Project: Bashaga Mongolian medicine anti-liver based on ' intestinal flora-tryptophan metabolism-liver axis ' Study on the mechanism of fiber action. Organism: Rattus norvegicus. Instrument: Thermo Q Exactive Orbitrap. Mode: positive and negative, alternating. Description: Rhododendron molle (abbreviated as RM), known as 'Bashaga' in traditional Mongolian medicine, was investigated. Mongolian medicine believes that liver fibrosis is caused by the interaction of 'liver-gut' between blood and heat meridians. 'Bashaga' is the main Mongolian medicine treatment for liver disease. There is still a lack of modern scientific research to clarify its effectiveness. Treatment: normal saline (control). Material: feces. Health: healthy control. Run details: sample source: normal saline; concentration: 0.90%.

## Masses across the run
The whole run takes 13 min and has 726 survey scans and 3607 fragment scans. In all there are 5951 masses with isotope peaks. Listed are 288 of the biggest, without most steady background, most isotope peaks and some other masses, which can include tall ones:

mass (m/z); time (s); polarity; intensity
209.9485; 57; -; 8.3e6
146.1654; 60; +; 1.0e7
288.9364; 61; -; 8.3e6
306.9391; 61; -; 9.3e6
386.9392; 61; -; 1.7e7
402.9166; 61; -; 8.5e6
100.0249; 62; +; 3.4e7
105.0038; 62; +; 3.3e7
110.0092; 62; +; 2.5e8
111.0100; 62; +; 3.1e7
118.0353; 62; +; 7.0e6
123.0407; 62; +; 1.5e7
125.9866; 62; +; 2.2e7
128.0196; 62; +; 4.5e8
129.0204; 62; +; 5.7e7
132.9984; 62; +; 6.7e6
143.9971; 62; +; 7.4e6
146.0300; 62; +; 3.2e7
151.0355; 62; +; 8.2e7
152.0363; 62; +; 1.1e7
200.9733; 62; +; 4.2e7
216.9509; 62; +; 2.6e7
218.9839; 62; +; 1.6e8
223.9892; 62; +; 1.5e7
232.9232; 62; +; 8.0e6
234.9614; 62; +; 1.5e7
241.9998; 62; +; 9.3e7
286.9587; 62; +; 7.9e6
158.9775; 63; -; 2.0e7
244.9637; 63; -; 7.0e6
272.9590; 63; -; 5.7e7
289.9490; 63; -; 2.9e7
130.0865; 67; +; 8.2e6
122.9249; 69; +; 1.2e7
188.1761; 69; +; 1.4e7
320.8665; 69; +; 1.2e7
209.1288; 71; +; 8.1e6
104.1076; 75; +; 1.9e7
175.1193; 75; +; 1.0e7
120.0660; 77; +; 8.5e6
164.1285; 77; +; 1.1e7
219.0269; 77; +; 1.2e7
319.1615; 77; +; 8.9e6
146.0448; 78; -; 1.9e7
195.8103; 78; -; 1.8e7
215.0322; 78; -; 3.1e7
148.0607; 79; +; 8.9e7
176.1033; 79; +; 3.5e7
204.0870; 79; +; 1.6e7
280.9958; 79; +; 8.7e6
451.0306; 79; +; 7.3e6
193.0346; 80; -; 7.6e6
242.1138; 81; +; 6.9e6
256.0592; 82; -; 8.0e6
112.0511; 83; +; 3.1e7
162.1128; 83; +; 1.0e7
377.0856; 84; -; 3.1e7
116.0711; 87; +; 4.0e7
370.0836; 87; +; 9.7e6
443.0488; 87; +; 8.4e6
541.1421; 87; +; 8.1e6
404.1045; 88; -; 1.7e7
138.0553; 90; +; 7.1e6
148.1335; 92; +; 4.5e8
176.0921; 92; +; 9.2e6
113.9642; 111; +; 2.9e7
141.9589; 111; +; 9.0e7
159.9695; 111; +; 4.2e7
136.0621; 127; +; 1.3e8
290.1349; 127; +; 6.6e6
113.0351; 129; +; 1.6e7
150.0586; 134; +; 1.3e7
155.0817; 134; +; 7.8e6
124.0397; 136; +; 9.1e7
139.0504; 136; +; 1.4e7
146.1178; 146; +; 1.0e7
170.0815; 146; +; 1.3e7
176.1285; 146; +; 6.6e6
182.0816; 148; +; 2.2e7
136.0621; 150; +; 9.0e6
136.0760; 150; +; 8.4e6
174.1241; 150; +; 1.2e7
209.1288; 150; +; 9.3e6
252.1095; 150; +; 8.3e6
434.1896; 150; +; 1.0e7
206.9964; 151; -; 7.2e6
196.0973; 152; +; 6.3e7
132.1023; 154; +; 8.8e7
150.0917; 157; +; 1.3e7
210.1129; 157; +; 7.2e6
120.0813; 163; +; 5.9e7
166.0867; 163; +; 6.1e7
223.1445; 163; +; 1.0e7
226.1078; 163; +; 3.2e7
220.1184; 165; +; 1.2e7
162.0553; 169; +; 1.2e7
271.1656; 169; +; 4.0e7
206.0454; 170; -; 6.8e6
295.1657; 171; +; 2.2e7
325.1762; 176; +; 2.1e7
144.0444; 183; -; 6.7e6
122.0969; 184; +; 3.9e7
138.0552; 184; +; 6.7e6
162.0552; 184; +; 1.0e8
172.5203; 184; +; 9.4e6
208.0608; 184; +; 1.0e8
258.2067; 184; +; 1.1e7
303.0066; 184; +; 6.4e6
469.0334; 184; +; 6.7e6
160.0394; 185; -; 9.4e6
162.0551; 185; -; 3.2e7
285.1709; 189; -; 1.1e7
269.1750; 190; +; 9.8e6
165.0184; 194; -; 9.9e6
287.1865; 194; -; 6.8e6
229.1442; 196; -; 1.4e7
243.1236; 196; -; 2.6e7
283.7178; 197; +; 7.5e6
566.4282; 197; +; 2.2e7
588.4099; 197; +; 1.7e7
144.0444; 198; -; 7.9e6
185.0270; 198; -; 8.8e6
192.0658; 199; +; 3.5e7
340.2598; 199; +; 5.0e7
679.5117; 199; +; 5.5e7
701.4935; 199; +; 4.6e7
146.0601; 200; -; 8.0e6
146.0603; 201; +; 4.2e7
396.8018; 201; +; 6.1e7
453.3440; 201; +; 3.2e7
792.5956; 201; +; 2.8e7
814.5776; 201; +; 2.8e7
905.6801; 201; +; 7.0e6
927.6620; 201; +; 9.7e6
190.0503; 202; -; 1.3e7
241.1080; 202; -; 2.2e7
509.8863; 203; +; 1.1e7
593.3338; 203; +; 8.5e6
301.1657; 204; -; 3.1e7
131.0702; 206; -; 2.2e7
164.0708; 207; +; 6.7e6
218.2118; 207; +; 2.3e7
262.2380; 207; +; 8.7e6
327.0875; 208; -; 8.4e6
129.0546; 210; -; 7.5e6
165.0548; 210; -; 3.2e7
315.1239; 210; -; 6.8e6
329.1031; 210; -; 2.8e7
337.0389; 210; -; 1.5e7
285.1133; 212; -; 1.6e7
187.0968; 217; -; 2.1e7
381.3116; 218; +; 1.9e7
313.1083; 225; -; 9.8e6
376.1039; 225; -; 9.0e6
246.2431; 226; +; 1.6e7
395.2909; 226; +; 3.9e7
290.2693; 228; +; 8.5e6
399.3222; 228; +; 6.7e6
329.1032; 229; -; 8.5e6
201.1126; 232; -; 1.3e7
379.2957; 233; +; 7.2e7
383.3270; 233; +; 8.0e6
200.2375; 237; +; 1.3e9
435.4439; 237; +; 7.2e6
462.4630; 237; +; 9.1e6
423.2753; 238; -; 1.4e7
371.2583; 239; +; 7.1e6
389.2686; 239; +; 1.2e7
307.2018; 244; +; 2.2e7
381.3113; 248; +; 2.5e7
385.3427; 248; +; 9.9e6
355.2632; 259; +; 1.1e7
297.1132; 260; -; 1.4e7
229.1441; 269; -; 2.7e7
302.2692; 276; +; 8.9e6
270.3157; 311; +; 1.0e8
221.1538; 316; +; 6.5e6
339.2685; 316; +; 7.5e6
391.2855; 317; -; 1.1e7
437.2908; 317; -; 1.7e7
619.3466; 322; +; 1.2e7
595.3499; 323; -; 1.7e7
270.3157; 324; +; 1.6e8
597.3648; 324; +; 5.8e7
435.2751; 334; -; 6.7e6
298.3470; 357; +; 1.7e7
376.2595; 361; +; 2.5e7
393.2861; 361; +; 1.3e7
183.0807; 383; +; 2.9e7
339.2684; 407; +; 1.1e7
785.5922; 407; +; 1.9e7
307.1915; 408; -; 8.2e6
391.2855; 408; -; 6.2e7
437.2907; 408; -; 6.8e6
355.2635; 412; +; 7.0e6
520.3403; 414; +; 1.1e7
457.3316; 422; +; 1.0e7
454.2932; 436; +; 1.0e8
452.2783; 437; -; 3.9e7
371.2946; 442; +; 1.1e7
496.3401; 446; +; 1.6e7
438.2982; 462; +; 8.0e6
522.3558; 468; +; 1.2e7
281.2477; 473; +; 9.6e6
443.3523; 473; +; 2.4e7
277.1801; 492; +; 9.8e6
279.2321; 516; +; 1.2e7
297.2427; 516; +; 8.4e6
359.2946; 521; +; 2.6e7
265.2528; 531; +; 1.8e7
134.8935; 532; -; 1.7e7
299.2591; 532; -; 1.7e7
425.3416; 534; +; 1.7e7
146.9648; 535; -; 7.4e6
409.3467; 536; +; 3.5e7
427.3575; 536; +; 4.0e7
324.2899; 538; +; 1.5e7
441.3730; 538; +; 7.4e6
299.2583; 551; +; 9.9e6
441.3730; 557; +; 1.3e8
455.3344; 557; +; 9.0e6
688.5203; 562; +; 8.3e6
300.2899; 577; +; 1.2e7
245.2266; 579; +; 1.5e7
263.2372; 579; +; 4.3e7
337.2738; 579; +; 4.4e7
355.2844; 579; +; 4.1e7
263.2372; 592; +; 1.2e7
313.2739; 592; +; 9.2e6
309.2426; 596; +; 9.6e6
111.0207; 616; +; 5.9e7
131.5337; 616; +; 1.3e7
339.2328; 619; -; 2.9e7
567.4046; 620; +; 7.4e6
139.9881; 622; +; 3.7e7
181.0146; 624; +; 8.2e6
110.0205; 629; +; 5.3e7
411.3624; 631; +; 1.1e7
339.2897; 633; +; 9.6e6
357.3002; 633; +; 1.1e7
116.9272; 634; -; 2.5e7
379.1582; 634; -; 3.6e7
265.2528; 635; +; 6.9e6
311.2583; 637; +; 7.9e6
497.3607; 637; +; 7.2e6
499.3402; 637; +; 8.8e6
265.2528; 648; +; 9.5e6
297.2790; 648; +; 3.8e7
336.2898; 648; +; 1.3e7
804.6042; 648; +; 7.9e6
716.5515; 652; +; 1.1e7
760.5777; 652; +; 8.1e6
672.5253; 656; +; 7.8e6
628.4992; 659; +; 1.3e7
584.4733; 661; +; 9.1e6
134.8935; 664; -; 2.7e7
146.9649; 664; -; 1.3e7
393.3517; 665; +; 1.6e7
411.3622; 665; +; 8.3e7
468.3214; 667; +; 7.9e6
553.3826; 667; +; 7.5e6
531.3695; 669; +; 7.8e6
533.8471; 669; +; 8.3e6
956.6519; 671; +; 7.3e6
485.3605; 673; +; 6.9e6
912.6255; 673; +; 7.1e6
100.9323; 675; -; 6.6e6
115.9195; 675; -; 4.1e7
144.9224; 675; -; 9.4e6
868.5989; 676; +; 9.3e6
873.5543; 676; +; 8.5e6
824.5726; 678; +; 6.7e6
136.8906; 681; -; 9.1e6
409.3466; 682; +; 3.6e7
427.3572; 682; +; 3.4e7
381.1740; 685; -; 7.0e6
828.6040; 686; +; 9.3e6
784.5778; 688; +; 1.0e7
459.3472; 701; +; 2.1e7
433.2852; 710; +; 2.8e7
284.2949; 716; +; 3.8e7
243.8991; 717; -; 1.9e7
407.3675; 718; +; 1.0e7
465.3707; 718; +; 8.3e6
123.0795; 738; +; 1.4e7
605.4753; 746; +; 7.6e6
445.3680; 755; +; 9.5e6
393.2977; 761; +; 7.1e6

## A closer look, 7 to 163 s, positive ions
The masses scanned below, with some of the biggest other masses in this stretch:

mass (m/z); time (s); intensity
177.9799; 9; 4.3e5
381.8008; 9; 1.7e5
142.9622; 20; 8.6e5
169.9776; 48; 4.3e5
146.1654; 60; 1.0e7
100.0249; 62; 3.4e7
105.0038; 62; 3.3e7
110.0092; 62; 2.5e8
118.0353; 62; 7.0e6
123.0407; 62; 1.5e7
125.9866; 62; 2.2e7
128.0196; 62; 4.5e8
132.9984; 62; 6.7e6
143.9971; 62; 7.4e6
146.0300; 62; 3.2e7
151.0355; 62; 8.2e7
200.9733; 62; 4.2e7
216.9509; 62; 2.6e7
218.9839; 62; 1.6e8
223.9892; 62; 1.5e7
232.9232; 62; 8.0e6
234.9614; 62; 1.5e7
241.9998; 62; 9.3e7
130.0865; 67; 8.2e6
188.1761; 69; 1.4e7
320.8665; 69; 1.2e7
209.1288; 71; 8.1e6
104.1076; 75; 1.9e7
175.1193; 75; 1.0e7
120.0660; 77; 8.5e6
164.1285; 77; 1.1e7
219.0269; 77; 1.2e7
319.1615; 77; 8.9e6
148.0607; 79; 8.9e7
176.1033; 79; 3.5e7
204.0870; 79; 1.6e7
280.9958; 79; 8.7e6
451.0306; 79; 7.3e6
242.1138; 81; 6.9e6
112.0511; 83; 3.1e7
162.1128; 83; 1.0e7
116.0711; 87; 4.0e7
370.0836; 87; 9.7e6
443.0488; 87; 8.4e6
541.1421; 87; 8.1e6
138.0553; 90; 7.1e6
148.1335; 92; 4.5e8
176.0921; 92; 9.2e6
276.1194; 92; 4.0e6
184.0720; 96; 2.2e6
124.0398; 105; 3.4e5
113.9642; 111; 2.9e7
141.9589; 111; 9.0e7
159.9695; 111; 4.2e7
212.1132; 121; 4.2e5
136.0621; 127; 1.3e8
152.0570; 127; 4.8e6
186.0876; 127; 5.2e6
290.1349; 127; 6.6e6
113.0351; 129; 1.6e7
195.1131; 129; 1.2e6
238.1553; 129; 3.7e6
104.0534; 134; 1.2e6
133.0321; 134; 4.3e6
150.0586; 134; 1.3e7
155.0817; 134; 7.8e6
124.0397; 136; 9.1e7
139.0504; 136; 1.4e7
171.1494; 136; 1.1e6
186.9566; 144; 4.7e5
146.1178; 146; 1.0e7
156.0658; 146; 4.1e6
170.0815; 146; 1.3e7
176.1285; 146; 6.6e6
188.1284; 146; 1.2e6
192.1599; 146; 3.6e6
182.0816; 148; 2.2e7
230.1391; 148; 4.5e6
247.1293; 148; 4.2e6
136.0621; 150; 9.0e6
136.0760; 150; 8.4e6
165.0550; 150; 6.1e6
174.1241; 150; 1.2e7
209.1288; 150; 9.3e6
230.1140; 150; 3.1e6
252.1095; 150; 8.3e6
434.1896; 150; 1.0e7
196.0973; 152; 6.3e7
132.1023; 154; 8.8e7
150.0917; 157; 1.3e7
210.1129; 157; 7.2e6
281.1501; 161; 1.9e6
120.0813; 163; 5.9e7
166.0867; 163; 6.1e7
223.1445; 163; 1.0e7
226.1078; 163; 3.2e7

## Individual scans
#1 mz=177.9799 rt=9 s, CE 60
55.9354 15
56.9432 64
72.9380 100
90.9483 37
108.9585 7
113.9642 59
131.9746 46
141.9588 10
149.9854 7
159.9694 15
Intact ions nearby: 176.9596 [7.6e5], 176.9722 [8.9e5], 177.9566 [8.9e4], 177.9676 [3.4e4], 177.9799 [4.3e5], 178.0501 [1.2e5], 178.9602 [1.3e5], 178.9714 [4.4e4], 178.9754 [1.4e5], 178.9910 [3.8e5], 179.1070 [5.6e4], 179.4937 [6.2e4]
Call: Likely inorganic or metal-containing ion.

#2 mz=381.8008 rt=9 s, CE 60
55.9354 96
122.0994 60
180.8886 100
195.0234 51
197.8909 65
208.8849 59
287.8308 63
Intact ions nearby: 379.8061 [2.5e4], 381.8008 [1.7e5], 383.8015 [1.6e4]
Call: Likely inorganic or metal-containing ion.

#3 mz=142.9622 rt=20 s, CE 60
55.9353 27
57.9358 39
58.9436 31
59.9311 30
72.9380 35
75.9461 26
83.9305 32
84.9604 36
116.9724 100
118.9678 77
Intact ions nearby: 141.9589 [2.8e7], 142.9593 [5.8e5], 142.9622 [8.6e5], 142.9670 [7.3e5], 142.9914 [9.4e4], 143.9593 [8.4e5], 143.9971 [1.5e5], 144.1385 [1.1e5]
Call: Likely inorganic or metal-containing ion. The spectrum may be mixed.

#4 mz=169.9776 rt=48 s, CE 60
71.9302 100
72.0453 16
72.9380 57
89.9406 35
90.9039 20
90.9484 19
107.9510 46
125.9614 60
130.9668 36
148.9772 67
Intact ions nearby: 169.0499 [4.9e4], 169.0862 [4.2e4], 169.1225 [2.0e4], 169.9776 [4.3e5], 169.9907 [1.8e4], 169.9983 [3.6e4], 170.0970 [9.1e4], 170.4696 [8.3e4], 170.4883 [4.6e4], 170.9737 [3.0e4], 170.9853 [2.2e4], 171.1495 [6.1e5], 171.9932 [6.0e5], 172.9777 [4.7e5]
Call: Likely inorganic or metal-containing ion.

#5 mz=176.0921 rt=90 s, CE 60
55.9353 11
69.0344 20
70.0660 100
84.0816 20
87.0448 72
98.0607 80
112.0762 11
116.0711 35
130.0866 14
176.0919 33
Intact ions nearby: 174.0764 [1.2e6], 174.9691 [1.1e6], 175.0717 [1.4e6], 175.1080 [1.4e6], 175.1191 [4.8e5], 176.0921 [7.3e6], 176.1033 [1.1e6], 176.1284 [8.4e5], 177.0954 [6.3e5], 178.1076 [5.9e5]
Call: Likely formula C7H13NO4 ([M+H]+, ion C7H14NO4+). Likely class: Carboxylic acids and derivatives.
Fragment ions:
  176.0919 = C7H14NO4+ (precursor)
  130.0866 = C6H12NO2+ loss of CH2O2
  116.0711 = C5H10NO2+ loss of C2H4O2
  112.0762 = C6H10NO+ loss of CH2O2 + H2O
  98.0607 = C5H8NO+ loss of C2H6O3
  87.0448 = C4H7O2+ loss of C3H7NO2
  84.0816 = C5H10N+ loss of C2H4O4
  70.0660 = C4H8N+ loss of C3H6O4
  69.0344 = C4H5O+ loss of C3H9NO3
Possible structures for C7H13NO4 [M+H]+ (probability):
  0.39 Spermidic acid, O=C(O)CCCNCCC(=O)O
  0.61 none of these

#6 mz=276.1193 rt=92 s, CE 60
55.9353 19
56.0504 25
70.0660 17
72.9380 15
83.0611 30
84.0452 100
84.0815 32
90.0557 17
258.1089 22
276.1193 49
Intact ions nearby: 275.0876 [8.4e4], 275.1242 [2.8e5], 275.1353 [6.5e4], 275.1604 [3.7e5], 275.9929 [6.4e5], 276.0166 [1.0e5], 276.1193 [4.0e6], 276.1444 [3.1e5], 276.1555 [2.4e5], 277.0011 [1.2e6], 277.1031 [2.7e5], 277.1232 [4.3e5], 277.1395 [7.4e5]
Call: Ion C10H18N3O6+; neutral C10H17N3O6, RDBE 4; structure open.
Fragment ions:
  276.1193 = C10H18N3O6+ (precursor)
  90.0557 = C3H8NO2+ loss of C7H10N2O4
  84.0815 = C5H10N+ loss of C5H8N2O6
  84.0452 = C4H6NO+ loss of C6H12N2O5
  83.0611 = C4H7N2+ loss of C6H11NO6
  70.0660 = C4H8N+
  56.0504 = C3H6N+

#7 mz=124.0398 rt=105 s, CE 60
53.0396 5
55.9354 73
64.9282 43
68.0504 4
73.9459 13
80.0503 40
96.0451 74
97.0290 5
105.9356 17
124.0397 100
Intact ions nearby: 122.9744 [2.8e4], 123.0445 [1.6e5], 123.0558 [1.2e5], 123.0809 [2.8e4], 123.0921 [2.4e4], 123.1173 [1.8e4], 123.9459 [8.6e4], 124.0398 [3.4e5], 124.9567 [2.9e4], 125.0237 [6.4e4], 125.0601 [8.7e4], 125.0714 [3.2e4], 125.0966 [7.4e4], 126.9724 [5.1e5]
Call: Composition C6H6NO2+; not identified further.

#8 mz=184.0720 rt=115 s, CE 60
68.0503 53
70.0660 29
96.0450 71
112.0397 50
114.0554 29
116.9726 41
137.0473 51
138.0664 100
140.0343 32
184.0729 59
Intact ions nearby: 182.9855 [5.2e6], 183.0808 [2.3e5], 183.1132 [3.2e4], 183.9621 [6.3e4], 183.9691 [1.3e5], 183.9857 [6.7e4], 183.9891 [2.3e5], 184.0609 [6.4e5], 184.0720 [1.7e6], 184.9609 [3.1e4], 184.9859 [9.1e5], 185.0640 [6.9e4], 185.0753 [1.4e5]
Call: Likely formula C7H9N3O3 ([M+H]+, ion C7H10N3O3+).
Fragment ions:
  184.0729 = C7H10N3O3+ (precursor)
  140.0343 = C6H6NO3+ loss of CH4N2
  138.0664 = C6H8N3O+ loss of CH2O2
  114.0554 = C5H8NO2+ loss of C2H2N2O
  112.0397 = C5H6NO2+ loss of C2H4N2O
  96.0450 = C5H6NO+ loss of C2H4N2O2
  70.0660 = C4H8N+ loss of C3H2N2O3
  68.0503 = C4H6N+ loss of C3H4N2O3
Possible structures for C7H9N3O3 [M+H]+ (probability):
  0.36 Cc1nc(N)[nH]c(=O)c1CC(=O)O
  0.64 none of these

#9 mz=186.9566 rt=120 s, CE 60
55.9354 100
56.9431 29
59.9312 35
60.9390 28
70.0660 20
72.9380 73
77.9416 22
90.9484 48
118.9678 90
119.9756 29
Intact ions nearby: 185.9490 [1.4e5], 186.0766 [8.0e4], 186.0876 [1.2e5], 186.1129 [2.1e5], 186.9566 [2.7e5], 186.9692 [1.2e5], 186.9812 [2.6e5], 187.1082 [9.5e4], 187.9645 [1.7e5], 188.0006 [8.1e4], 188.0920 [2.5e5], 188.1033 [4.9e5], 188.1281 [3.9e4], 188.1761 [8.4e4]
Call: Likely inorganic or metal-containing ion. The spectrum may be mixed.

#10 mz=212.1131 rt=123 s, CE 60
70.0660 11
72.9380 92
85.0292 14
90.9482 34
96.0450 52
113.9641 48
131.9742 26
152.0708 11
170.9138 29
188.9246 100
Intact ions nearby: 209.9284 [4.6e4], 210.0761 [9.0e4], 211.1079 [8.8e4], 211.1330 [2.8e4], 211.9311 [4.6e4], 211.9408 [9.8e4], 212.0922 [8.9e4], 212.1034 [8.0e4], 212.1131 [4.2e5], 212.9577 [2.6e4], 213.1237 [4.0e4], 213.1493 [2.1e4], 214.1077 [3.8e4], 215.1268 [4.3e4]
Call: Low-mass fragments fit 70.0660 C4H8N+.

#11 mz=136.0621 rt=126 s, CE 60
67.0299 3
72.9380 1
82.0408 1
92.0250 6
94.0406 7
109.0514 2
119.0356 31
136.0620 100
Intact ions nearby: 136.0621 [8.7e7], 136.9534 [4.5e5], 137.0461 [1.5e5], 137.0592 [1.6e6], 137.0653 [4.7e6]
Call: [M+H]+ of Adenine (C5H5N5); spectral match. Nc1ncnc2[nH]cnc12. (Organoheterocyclic compounds > Imidazopyrimidines).
Fragment ions:
  136.0620 = C5H6N5+ (precursor)
  119.0356 = C5H3N4+ loss of NH3
  109.0514 = C4H5N4+ loss of HCN
  94.0406 = C4H4N3+ loss of CH2N2
  92.0250 = C4H2N3+ loss of CH4N2
  82.0408 = C3H4N3+ loss of C2H2N2
  67.0299 = C3H3N2+ loss of C2H3N3

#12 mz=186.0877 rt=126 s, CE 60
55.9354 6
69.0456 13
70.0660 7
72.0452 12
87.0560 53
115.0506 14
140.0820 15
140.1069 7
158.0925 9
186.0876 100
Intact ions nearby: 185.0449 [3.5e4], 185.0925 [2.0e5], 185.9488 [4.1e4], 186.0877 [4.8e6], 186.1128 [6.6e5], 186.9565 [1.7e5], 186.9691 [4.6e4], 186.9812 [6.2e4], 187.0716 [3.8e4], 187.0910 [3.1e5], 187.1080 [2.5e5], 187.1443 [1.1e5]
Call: Composition C7H12N3O3+; not identified further.
Fragment ions:
  186.0876 = C7H12N3O3+ (precursor)
  158.0925 = C6H12N3O2+ loss of CO
  140.0820 = C6H10N3O+ loss of CH2O2
  115.0506 = C4H7N2O2+ loss of C3H5NO
  87.0560 = C3H7N2O+ loss of C4H5NO2
  72.0452 = C3H6NO+ loss of C4H6N2O2
  70.0660 = C4H8N+ loss of C3H4N2O3
  69.0456 = C3H5N2+ loss of C4H7NO3

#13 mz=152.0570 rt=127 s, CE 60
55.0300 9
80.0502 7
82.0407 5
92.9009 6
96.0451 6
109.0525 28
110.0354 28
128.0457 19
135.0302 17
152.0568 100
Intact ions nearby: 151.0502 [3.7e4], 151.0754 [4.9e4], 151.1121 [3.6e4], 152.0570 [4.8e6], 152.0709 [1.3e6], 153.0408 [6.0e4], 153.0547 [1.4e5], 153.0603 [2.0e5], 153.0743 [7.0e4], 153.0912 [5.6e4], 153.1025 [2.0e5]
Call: Composition C5H6N5O+; not identified further. Likely class: Imidazopyrimidines.
Fragment ions:
  152.0568 = C5H6N5O+ (precursor)
  135.0302 = C5H3N4O+ loss of NH3
  110.0354 = C4H4N3O+ loss of CH2N2
  82.0407 = C3H4N3+ loss of C2H2N2O
  55.0300 = C2H3N2+ loss of C3H3N3O

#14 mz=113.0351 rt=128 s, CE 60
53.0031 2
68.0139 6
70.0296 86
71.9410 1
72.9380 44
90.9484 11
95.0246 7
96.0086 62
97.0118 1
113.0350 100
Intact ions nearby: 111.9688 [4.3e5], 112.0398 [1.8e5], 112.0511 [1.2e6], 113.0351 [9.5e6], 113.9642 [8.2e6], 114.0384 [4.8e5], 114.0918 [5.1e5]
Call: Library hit: Uracil; C4H4N2O2; [M+H]+; O=c1cc[nH]c(=O)[nH]1. Belongs to Organoheterocyclic compounds > Diazines.
Fragment ions:
  113.0350 = C4H5N2O2+ (precursor)
  96.0086 = C4H2NO2+ loss of NH3
  95.0246 = C4H3N2O+ loss of H2O
  70.0296 = C3H4NO+ loss of HNCO
  68.0139 = C3H2NO+ loss of CH3NO

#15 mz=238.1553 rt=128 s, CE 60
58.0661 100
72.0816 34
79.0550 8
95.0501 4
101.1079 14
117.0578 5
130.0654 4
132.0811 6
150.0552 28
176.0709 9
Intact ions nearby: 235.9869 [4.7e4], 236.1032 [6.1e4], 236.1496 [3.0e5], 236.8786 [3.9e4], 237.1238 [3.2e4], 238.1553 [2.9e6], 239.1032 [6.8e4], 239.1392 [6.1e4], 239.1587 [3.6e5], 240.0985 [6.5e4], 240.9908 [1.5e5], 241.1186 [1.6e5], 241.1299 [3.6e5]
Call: Likely formula C12H19N3O2 ([M+H]+, ion C12H20N3O2+).
Fragment ions:
  150.0552 = C8H8NO2+ loss of C4H12N2
  132.0811 = C9H10N+ loss of C3H10N2O2
  101.1079 = C5H13N2+ loss of C7H7NO2
  79.0550 = C6H7+ loss of C6H13N3O2
  72.0816 = C4H10N+ loss of C8H10N2O2
  58.0661 = C3H8N+ loss of C9H12N2O2

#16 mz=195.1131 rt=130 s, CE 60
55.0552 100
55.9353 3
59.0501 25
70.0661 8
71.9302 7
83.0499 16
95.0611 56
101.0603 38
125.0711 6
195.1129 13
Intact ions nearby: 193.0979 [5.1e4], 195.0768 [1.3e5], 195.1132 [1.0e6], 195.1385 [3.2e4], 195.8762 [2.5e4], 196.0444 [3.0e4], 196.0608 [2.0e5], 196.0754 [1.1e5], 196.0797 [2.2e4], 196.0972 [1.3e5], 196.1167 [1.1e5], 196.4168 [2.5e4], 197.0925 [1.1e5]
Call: Composition C10H15N2O2+; not identified further.
Fragment ions:
  195.1129 = C10H15N2O2+ (precursor)
  125.0711 = C6H9N2O+ loss of C4H6O
  101.0603 = C5H9O2+ loss of C5H6N2
  95.0611 = C5H7N2+ loss of C5H8O2
  83.0499 = C5H7O+ loss of C5H8N2O
  70.0661 = C4H8N+ loss of C6H7NO2
  59.0501 = C3H7O+ loss of C7H8N2O
  55.0552 = C4H7+ loss of C6H8N2O2

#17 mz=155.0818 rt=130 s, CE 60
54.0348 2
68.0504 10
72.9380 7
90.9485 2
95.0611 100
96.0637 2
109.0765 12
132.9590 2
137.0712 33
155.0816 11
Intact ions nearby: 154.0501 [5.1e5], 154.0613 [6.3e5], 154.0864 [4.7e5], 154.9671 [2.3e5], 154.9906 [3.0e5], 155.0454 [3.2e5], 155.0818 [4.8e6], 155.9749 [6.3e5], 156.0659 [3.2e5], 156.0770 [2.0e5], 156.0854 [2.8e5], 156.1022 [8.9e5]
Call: Likely formula C7H10N2O2 ([M+H]+, ion C7H11N2O2+).
Fragment ions:
  155.0816 = C7H11N2O2+ (precursor)
  137.0712 = C7H9N2O+ loss of H2O
  109.0765 = C6H9N2+ loss of CH2O2
  95.0611 = C5H7N2+ loss of C2H4O2
  68.0504 = C4H6N+ loss of C3H5NO2
Possible structures for C7H10N2O2 [M+H]+ (probability):
  0.23 3-(1-methylimidazol-4-yl)propanoic acid, Cn1cnc(CCC(=O)O)c1
  0.77 none of these

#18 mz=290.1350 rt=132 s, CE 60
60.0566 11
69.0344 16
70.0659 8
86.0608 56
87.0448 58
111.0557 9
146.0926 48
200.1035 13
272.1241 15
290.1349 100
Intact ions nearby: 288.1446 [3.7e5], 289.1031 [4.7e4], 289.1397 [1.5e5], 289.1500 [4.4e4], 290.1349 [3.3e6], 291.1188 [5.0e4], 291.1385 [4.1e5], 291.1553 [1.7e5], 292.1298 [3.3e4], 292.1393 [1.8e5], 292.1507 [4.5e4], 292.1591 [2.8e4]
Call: Composition C11H20N3O6+; not identified further.
Fragment ions:
  290.1349 = C11H20N3O6+ (precursor)
  200.1035 = C8H14N3O3+ loss of C3H6O3
  146.0926 = C5H12N3O2+ loss of C6H8O4
  111.0557 = C5H7N2O+ loss of C6H13NO5
  87.0448 = C4H7O2+
  86.0608 = C4H8NO+
  70.0659 = C4H8N+
  69.0344 = C4H5O+

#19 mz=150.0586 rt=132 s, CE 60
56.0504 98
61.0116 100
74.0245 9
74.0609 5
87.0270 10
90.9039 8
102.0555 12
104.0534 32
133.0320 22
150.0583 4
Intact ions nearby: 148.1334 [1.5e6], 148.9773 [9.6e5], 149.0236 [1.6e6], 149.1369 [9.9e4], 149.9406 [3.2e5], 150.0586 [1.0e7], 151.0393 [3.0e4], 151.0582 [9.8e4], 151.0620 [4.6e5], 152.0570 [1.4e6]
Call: C5H11NO2S, seen as [M+H]+; assigned to Methionine, CSCCC(N)C(=O)O. Likely class: Carboxylic acids and derivatives.
Fragment ions:
  150.0583 = C5H12NO2S+ (precursor)
  133.0320 = C5H9O2S+ loss of NH3
  104.0534 = C4H10NS+ loss of CH2O2
  102.0555 = C4H8NO2+ loss of CH4S
  87.0270 = C4H7S+ loss of CH5NO2
  74.0609 = C3H8NO+ loss of C2H4OS
  74.0245 = C2H4NO2+ loss of C3H8S
  61.0116 = C2H5S+ loss of C3H7NO2
  56.0504 = C3H6N+ loss of C2H6O2S
Possible structures for C5H11NO2S [M+H]+ (probability):
  0.92 Methionine, CSCCC(N)C(=O)O
  0.08 none of these

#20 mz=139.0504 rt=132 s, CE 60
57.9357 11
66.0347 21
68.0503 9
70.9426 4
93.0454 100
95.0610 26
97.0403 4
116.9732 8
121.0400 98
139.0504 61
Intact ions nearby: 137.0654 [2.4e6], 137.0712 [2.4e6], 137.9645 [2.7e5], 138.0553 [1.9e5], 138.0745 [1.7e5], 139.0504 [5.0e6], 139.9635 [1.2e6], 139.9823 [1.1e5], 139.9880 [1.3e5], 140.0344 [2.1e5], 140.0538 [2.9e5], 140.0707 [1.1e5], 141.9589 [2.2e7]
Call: Neutral formula C6H6N2O2 ([M+H]+); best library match Urocanic acid, SMILES O=C(O)C=Cc1cnc[nH]1.
Fragment ions:
  139.0504 = C6H7N2O2+ (precursor)
  121.0400 = C6H5N2O+ loss of H2O
  97.0403 = C4H5N2O+ loss of C2H2O
  95.0610 = C5H7N2+ loss of CO2
  93.0454 = C5H5N2+ loss of CH2O2
  68.0503 = C4H6N+ loss of C2HNO2
  66.0347 = C4H4N+ loss of C2H3NO2

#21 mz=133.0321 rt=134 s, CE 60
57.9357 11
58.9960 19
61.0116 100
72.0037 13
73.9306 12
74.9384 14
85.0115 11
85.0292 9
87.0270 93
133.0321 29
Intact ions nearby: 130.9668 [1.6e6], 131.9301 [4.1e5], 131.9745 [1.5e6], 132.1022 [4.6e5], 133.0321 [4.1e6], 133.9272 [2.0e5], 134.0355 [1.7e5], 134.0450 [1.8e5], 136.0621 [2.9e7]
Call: Appears at about the same time as scan 19, and together they fit one molecule, C5H11NO2S, as [M+H]+ there and [M+H-NH3]+ here. So this ion is probably C5H9O2S+.
Fragment ions:
  133.0321 = C5H9O2S+ (precursor)
  87.0270 = C4H7S+ loss of CH2O2
  85.0292 = C4H5O2+ loss of CH4S
  85.0115 = C4H5S+ loss of CH4O2
  61.0116 = C2H5S+ loss of C3H4O2
  58.9960 = C2H3S+ loss of C3H6O2
Possible structures for C5H8O2S [M+H]+ (probability):
  0.42 3-methylsulfanyloxolan-2-one, CSC1CCOC1=O
  0.58 none of these

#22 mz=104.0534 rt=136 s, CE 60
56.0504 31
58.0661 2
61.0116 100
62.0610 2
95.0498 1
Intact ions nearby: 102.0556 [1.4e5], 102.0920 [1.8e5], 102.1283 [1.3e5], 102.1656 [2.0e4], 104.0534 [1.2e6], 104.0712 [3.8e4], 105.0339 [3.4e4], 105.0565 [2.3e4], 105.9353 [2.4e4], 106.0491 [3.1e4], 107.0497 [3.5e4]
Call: Elutes with scan 19, whose fragments include this mass, so it may be a piece formed before the scan. From this scan alone: Likely formula C4H9NS ([M+H]+, ion C4H10NS+).
Fragment ions:
  61.0116 = C2H5S+ loss of C2H5N
  56.0504 = C3H6N+ loss of CH4S
Possible structures for C4H9NS [M+H]+ (probability):
  0.17 CSCCC=N (in silico)
  0.10 1-(methylsulfanylmethyl)aziridine, CSCN1CC1
  0.05 N-(methylsulfanylmethyl)ethenamine, C=CNCSC
  0.68 none of these

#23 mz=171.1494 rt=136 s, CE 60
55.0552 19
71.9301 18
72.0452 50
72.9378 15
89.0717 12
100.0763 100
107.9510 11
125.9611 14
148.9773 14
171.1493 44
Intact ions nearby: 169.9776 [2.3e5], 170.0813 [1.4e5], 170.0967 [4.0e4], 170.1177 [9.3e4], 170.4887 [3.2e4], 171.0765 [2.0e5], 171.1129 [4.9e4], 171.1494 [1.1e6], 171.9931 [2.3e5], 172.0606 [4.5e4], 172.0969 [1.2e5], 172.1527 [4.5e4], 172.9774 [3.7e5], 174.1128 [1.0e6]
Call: Composition C9H19N2O+; not identified further.
Fragment ions:
  171.1493 = C9H19N2O+ (precursor)
  100.0763 = C5H10NO+ loss of C4H9N
  89.0717 = C3H9N2O+ loss of C6H10
  72.0452 = C3H6NO+ loss of C6H13N
  55.0552 = C4H7+ loss of C5H12N2O

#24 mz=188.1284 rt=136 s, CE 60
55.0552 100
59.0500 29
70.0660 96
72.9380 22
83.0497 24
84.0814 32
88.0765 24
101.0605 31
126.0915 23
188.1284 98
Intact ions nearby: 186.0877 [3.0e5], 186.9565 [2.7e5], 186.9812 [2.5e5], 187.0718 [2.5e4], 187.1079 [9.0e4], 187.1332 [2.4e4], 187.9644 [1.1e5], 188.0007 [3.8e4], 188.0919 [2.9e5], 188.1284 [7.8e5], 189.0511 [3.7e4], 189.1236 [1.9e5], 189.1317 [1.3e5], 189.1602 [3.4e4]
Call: Composition C9H18NO3+; not identified further.
Fragment ions:
  188.1284 = C9H18NO3+ (precursor)
  126.0915 = C7H12NO+ loss of C2H6O2
  101.0605 = C5H9O2+ loss of C4H9NO
  88.0765 = C4H10NO+ loss of C5H8O2
  84.0814 = C5H10N+ loss of C4H8O3
  83.0497 = C5H7O+ loss of C4H11NO2
  70.0660 = C4H8N+ loss of C5H10O3
  59.0500 = C3H7O+ loss of C6H11NO2
  55.0552 = C4H7+ loss of C5H11NO3

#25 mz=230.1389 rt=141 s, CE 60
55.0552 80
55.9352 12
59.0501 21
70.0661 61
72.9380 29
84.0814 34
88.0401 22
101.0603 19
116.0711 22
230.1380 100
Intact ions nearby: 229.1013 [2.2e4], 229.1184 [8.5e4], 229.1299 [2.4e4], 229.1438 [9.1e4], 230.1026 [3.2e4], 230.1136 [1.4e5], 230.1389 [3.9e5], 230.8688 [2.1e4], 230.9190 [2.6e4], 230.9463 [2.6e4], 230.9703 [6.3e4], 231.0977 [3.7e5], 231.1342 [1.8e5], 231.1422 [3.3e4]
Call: Neutral losses: C6H10O4 to 84.0814. Low-mass fragments fit 116.0711 C5H10NO2+, 101.0603 C5H9O2+, 88.0401 C3H6NO2+, 84.0814 C5H10N+, 70.0661 C4H8N+. Possible markers: 84.0814 (lysine or pipecolate immonium), 70.0661 (proline immonium).

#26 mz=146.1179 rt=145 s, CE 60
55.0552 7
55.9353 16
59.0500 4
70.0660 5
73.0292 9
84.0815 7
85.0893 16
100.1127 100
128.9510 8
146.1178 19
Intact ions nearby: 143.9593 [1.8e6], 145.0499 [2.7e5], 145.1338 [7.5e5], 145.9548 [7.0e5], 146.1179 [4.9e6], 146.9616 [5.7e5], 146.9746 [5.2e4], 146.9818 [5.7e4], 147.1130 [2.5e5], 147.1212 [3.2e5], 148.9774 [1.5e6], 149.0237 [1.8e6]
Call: Composition C7H16NO2+; not identified further.
Fragment ions:
  146.1178 = C7H16NO2+ (precursor)
  100.1127 = C6H14N+ loss of CH2O2
  84.0815 = C5H10N+ loss of C2H6O2
  73.0292 = C3H5O2+ loss of C4H11N
  70.0660 = C4H8N+ loss of C3H8O2
  55.0552 = C4H7+ loss of C3H9NO2

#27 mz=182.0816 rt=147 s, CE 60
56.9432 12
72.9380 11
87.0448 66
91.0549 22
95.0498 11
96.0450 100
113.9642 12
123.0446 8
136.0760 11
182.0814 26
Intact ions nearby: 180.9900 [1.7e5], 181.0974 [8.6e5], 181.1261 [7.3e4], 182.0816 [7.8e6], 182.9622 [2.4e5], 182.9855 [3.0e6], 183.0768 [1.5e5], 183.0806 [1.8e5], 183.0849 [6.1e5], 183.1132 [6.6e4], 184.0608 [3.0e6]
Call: Ion formula probably C9H12NO3+.
Fragment ions:
  182.0814 = C9H12NO3+ (precursor)
  136.0760 = C8H10NO+ loss of CH2O2
  123.0446 = C7H7O2+ loss of C2H5NO
  96.0450 = C5H6NO+ loss of C4H6O2
  95.0498 = C6H7O+ loss of C3H5NO2
  91.0549 = C7H7+ loss of C2H5NO3
  87.0448 = C4H7O2+ loss of C5H5NO
Possible structures for C9H11NO3 [M+H]+ (probability):
  0.15 4-(2-Formyl-1H-pyrrol-1-yl)butanoic acid, O=Cc1cccn1CCCC(=O)O
  0.85 none of these

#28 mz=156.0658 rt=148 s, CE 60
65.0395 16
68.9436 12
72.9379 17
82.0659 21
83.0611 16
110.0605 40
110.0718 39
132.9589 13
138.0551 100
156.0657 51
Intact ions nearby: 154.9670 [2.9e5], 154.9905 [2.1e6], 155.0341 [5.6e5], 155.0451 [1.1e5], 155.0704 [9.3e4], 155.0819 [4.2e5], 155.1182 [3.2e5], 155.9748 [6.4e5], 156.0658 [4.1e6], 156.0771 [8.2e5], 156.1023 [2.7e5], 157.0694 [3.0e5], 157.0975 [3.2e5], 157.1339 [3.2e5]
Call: Likely formula C7H9NO3 ([M+H]+, ion C7H10NO3+).
Fragment ions:
  156.0657 = C7H10NO3+ (precursor)
  138.0551 = C7H8NO2+ loss of H2O
  110.0605 = C6H8NO+ loss of CH2O2
  82.0659 = C5H8N+ loss of C2H2O3
  65.0395 = C5H5+ loss of C2H5NO3

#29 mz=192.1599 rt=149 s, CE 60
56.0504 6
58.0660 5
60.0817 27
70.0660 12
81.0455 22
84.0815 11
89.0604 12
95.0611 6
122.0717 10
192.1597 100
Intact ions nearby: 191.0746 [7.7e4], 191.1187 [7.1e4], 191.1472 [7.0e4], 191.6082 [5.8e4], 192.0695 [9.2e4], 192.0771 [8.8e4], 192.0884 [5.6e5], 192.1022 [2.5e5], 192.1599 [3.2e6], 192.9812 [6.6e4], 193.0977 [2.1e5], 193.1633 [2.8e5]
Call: Likely 2-[2-(2-hydroxyethoxy)ethoxy]ethyl-trimethylazanium, C[N+](C)(C)CCOCCOCCO (C9H22NO3, [M]+).
Fragment ions:
  192.1597 = C9H22NO3+ (precursor)
  89.0604 = C4H9O2+ from *CCOCCO
  84.0815 = C5H10N+
  70.0660 = C4H8N+
  60.0817 = C3H10N+ protonated trimethylamine
  58.0660 = C3H8N+ dimethyliminium
  56.0504 = C3H6N+
Possible structures for C9H22NO3 [M]+ (probability):
  0.74 2-[2-(2-hydroxyethoxy)ethoxy]ethyl-trimethylazanium, C[N+](C)(C)CCOCCOCCO
  0.26 none of these

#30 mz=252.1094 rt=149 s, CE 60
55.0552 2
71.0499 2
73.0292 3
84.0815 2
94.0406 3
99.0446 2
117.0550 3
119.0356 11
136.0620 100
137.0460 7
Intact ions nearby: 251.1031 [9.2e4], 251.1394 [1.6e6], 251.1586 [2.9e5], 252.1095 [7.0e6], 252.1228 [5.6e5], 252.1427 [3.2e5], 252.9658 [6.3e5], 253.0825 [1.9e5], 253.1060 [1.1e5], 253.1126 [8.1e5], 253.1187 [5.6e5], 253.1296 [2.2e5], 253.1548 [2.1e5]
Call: [M+H]+, C10H13N5O3, Nc1ncnc2c1ncn2C1CC(O)C(CO)O1, Deoxyadenosine [level 2] Could also be cordycepin (Nc1ncnc2c1ncn2C1OC(CO)CC1O).
Fragment ions:
  137.0460 = C5H5N4O+ loss of C5H9NO2
  136.0620 = C5H6N5+ loss of C5H8O3
  119.0356 = C5H3N4+ loss of C5H11NO3
  94.0406 = C4H4N3+ loss of C6H10N2O3
  73.0292 = C3H5O2+ loss of C7H9N5O

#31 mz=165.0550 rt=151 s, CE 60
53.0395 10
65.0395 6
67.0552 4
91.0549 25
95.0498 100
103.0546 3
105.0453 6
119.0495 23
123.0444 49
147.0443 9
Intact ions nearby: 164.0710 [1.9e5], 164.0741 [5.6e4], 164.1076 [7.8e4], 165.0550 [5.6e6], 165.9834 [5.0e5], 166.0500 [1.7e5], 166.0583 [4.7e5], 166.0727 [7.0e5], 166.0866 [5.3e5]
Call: Composition C9H9O3+; not identified further.
Fragment ions:
  147.0443 = C9H7O2+ loss of H2O
  123.0444 = C7H7O2+ loss of C2H2O
  119.0495 = C8H7O+ loss of CH2O2
  95.0498 = C6H7O+ loss of C3H2O2
  91.0549 = C7H7+ loss of C2H2O3
  65.0395 = C5H5+ loss of C4H4O3
  53.0395 = C4H5+ loss of C5H4O3

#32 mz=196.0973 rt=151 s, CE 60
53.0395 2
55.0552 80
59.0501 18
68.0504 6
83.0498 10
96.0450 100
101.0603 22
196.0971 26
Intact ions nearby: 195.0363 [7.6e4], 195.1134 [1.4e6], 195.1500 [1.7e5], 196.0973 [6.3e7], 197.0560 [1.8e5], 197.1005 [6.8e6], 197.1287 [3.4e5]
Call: Composition C10H14NO3+; not identified further.
Fragment ions:
  196.0971 = C10H14NO3+ (precursor)
  101.0603 = C5H9O2+ loss of C5H5NO
  96.0450 = C5H6NO+ loss of C5H8O2
  83.0498 = C5H7O+ loss of C5H7NO2
  68.0504 = C4H6N+ loss of C6H8O3
  59.0501 = C3H7O+ loss of C7H7NO2
  55.0552 = C4H7+ loss of C6H7NO3
Possible structures for C10H13NO3 [M+H]+ (probability):
  0.14 5-(4-oxo-1-pyridinyl)pentanoic acid, O=C(O)CCCCn1ccc(=O)cc1
  0.03 O=C([O-])CCCC[n+]1cccc(O)c1 (in silico)
  0.83 none of these

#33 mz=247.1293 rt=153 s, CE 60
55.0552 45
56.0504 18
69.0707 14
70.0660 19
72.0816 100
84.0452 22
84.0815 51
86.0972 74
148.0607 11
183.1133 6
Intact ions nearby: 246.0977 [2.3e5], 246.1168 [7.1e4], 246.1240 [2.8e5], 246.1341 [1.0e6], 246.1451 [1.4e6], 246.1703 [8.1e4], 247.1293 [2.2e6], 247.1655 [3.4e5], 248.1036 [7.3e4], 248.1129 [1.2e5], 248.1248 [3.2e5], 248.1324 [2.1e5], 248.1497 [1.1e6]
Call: Likely formula C10H18N2O5 ([M+H]+, ion C10H19N2O5+). Likely class: Carboxylic acids and derivatives.
Fragment ions:
  183.1133 = C9H15N2O2+ loss of CH2O2 + H2O
  148.0607 = C5H10NO4+ loss of C5H9NO
  86.0972 = C5H12N+ loss of C5H7NO5
  84.0815 = C5H10N+ loss of C5H9NO5
  84.0452 = C4H6NO+ loss of C6H13NO4
  72.0816 = C4H10N+ loss of C6H9NO5
  70.0660 = C4H8N+ loss of C6H11NO5
  69.0707 = C5H9+ loss of C5H10N2O5
  56.0504 = C3H6N+ loss of C7H13NO5
  55.0552 = C4H7+ loss of C6H12N2O5
Possible structures for C10H18N2O5 [M+H]+ (probability):
  0.07 gamma-glutamylvaline, CC(C)C(NC(=O)CCC(N)C(=O)O)C(=O)O
  0.04 Val-Glu, CC(C)C(N)C(=O)NC(CCC(=O)O)C(=O)O
  0.89 none of these

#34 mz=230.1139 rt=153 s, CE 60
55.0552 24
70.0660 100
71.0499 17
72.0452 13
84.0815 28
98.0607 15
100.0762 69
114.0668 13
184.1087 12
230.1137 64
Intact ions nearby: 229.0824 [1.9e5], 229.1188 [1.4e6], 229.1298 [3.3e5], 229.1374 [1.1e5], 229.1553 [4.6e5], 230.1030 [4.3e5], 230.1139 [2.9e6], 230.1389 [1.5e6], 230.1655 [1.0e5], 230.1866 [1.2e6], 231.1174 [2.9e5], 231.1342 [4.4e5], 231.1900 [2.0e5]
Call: Composition C9H16N3O4+; not identified further. This scan alone may not settle the call. The spectrum may be mixed.
Fragment ions:
  230.1137 = C9H16N3O4+ (precursor)
  184.1087 = C8H14N3O2+ loss of CH2O2
  114.0668 = C4H8N3O+ loss of C5H8O3
  100.0762 = C5H10NO+ loss of C4H6N2O3
  98.0607 = C5H8NO+ loss of C4H8N2O3
  84.0815 = C5H10N+ loss of C4H6N2O4
  72.0452 = C3H6NO+ loss of C6H10N2O3
  71.0499 = C4H7O+ loss of C5H9N3O3
  70.0660 = C4H8N+ loss of C5H8N2O4
  55.0552 = C4H7+ loss of C5H9N3O4

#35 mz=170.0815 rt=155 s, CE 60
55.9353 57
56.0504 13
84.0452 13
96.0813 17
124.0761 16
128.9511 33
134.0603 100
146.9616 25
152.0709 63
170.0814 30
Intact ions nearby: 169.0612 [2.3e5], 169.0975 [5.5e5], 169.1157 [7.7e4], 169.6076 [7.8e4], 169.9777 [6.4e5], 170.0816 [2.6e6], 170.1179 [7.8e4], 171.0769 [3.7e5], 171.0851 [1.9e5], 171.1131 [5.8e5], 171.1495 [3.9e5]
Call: Likely pyridoxine, Cc1ncc(CO)c(CO)c1O (C8H11NO3, [M+H]+). Likely class: Pyridines and derivatives.
Fragment ions:
  170.0814 = C8H12NO3+ (precursor)
  152.0709 = C8H10NO2+ loss of H2O
  134.0603 = C8H8NO+ loss of 2 H2O
  124.0761 = C7H10NO+ loss of CH2O2
  96.0813 = C6H10N+ loss of C2H2O3
  84.0452 = C4H6NO+ loss of C4H6O2
  56.0504 = C3H6N+ loss of C5H6O3
Possible structures for C8H11NO3 [M+H]+ (probability):
  0.83 pyridoxine, Cc1ncc(CO)c(CO)c1O
  0.17 none of these

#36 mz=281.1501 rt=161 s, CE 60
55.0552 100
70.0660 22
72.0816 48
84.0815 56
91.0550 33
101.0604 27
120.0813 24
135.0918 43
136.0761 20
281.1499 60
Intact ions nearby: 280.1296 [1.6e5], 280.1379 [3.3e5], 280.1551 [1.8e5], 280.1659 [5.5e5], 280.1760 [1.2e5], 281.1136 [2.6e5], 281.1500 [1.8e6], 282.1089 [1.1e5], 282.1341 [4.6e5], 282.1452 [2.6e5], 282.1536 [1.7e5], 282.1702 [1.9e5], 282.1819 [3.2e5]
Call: Ion formula probably C14H21N2O4+. Another ion of the same compound would help confirm this.
Fragment ions:
  281.1499 = C14H21N2O4+ (precursor)
  136.0761 = C8H10NO+ loss of C6H11NO3
  135.0918 = C8H11N2+ loss of C6H10O4
  120.0813 = C8H10N+ loss of C6H11NO4
  101.0604 = C5H9O2+ loss of C9H12N2O2
  91.0550 = C7H7+ loss of C7H14N2O4
  84.0815 = C5H10N+ loss of C9H11NO4
  72.0816 = C4H10N+
  70.0660 = C4H8N+
  55.0552 = C4H7+

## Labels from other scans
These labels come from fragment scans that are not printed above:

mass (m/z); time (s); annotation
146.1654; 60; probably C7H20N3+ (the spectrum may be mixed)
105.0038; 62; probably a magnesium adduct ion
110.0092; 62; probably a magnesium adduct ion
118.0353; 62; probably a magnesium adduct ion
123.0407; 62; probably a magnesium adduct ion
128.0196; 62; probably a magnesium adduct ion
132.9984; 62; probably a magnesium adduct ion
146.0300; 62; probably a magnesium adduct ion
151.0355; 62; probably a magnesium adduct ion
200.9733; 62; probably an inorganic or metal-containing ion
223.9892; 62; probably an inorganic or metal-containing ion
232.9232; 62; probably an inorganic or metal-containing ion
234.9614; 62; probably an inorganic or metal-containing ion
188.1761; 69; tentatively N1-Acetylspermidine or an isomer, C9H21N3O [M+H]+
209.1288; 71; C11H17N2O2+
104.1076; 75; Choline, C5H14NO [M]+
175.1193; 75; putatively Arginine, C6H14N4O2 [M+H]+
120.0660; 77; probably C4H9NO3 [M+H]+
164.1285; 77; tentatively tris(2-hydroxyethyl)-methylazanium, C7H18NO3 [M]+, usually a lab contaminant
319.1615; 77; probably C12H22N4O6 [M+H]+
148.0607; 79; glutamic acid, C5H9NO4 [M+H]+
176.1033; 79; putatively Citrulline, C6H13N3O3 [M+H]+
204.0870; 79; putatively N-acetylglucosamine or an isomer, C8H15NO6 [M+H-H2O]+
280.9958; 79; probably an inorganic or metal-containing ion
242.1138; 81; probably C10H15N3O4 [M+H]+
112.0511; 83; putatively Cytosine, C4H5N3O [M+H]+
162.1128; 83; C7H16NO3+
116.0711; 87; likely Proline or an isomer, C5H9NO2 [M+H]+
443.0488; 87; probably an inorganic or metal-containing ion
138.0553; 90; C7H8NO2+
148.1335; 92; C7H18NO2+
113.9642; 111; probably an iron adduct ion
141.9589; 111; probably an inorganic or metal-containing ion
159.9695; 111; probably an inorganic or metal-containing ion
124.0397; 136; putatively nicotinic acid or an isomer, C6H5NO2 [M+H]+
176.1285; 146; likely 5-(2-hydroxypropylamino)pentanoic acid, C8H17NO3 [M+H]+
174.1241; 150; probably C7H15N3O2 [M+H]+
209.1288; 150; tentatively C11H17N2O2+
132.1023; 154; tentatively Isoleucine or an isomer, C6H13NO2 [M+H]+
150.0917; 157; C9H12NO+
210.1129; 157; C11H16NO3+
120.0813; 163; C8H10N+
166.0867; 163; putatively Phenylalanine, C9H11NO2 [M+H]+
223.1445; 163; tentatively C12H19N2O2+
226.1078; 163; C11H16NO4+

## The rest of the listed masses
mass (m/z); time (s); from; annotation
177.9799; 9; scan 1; probably an inorganic or metal-containing ion
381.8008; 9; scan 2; probably an inorganic or metal-containing ion
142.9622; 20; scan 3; probably an inorganic or metal-containing ion
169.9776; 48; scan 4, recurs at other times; probably an inorganic or metal-containing ion (perhaps background, or a peak's tail)
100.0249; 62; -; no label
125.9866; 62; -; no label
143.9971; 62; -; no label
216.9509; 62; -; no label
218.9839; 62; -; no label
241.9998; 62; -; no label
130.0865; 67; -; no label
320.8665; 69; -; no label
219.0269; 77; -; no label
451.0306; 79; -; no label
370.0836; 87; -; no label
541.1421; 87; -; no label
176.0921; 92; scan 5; probably C7H13NO4 [M+H]+
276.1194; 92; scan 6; C10H18N3O6+
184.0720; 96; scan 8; probably C7H9N3O3 [M+H]+
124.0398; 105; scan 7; probably C6H6NO2+
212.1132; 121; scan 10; no label
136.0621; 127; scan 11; putatively Adenine, C5H5N5 [M+H]+
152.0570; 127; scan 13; C5H6N5O+
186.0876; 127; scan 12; C7H12N3O3+
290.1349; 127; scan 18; C11H20N3O6+
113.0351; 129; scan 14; putatively Uracil, C4H4N2O2 [M+H]+
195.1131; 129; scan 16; C10H15N2O2+
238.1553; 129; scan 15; probably C12H19N3O2 [M+H]+
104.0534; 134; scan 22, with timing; C4H10NS+, probably an in-source fragment of the molecule that gives 150.0586 (Methionine)
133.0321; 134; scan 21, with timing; probably [M+H-NH3]+ of the molecule that gives 150.0586 (Methionine)
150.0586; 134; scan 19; Methionine, C5H11NO2S [M+H]+
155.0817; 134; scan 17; probably C7H10N2O2 [M+H]+
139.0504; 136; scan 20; putatively Urocanic acid, C6H6N2O2 [M+H]+
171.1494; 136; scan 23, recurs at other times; C9H19N2O+ (perhaps background, or a peak's tail)
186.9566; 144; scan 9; probably an inorganic or metal-containing ion
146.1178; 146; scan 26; C7H16NO2+
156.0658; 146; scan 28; probably C7H9NO3 [M+H]+
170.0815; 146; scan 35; likely pyridoxine, C8H11NO3 [M+H]+
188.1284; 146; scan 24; C9H18NO3+
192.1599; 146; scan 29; likely 2-[2-(2-hydroxyethoxy)ethoxy]ethyl-trimethylazanium, C9H22NO3 [M]+, usually a lab contaminant
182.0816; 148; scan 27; tentatively C9H12NO3+
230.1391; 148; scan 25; no label
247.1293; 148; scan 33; probably C10H18N2O5 [M+H]+
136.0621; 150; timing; probably an in-source fragment of the molecule that gives 252.1095 (putatively Deoxyadenosine or an isomer)
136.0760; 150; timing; probably an in-source fragment of the molecule that gives 182.0816 (tentatively C9H12NO3+)
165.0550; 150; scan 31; C9H9O3+
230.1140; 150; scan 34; probably C9H16N3O4+ (the spectrum may be mixed)
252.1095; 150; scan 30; putatively Deoxyadenosine or an isomer, C10H13N5O3 [M+H]+
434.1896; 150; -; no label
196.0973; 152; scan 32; C10H14NO3+
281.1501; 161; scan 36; tentatively C14H21N2O4+

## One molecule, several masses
- At 134 s, 3 masses probably come from one molecule, Methionine (C5H11NO2S): 150.0586 [M+H]+, 133.0321 [M+H-NH3]+ and 104.0534 fragment.
- At 150 s, 2 masses probably come from one molecule, putatively Deoxyadenosine or an isomer (C10H13N5O3): 252.1095 [M+H]+ and 136.0621 fragment.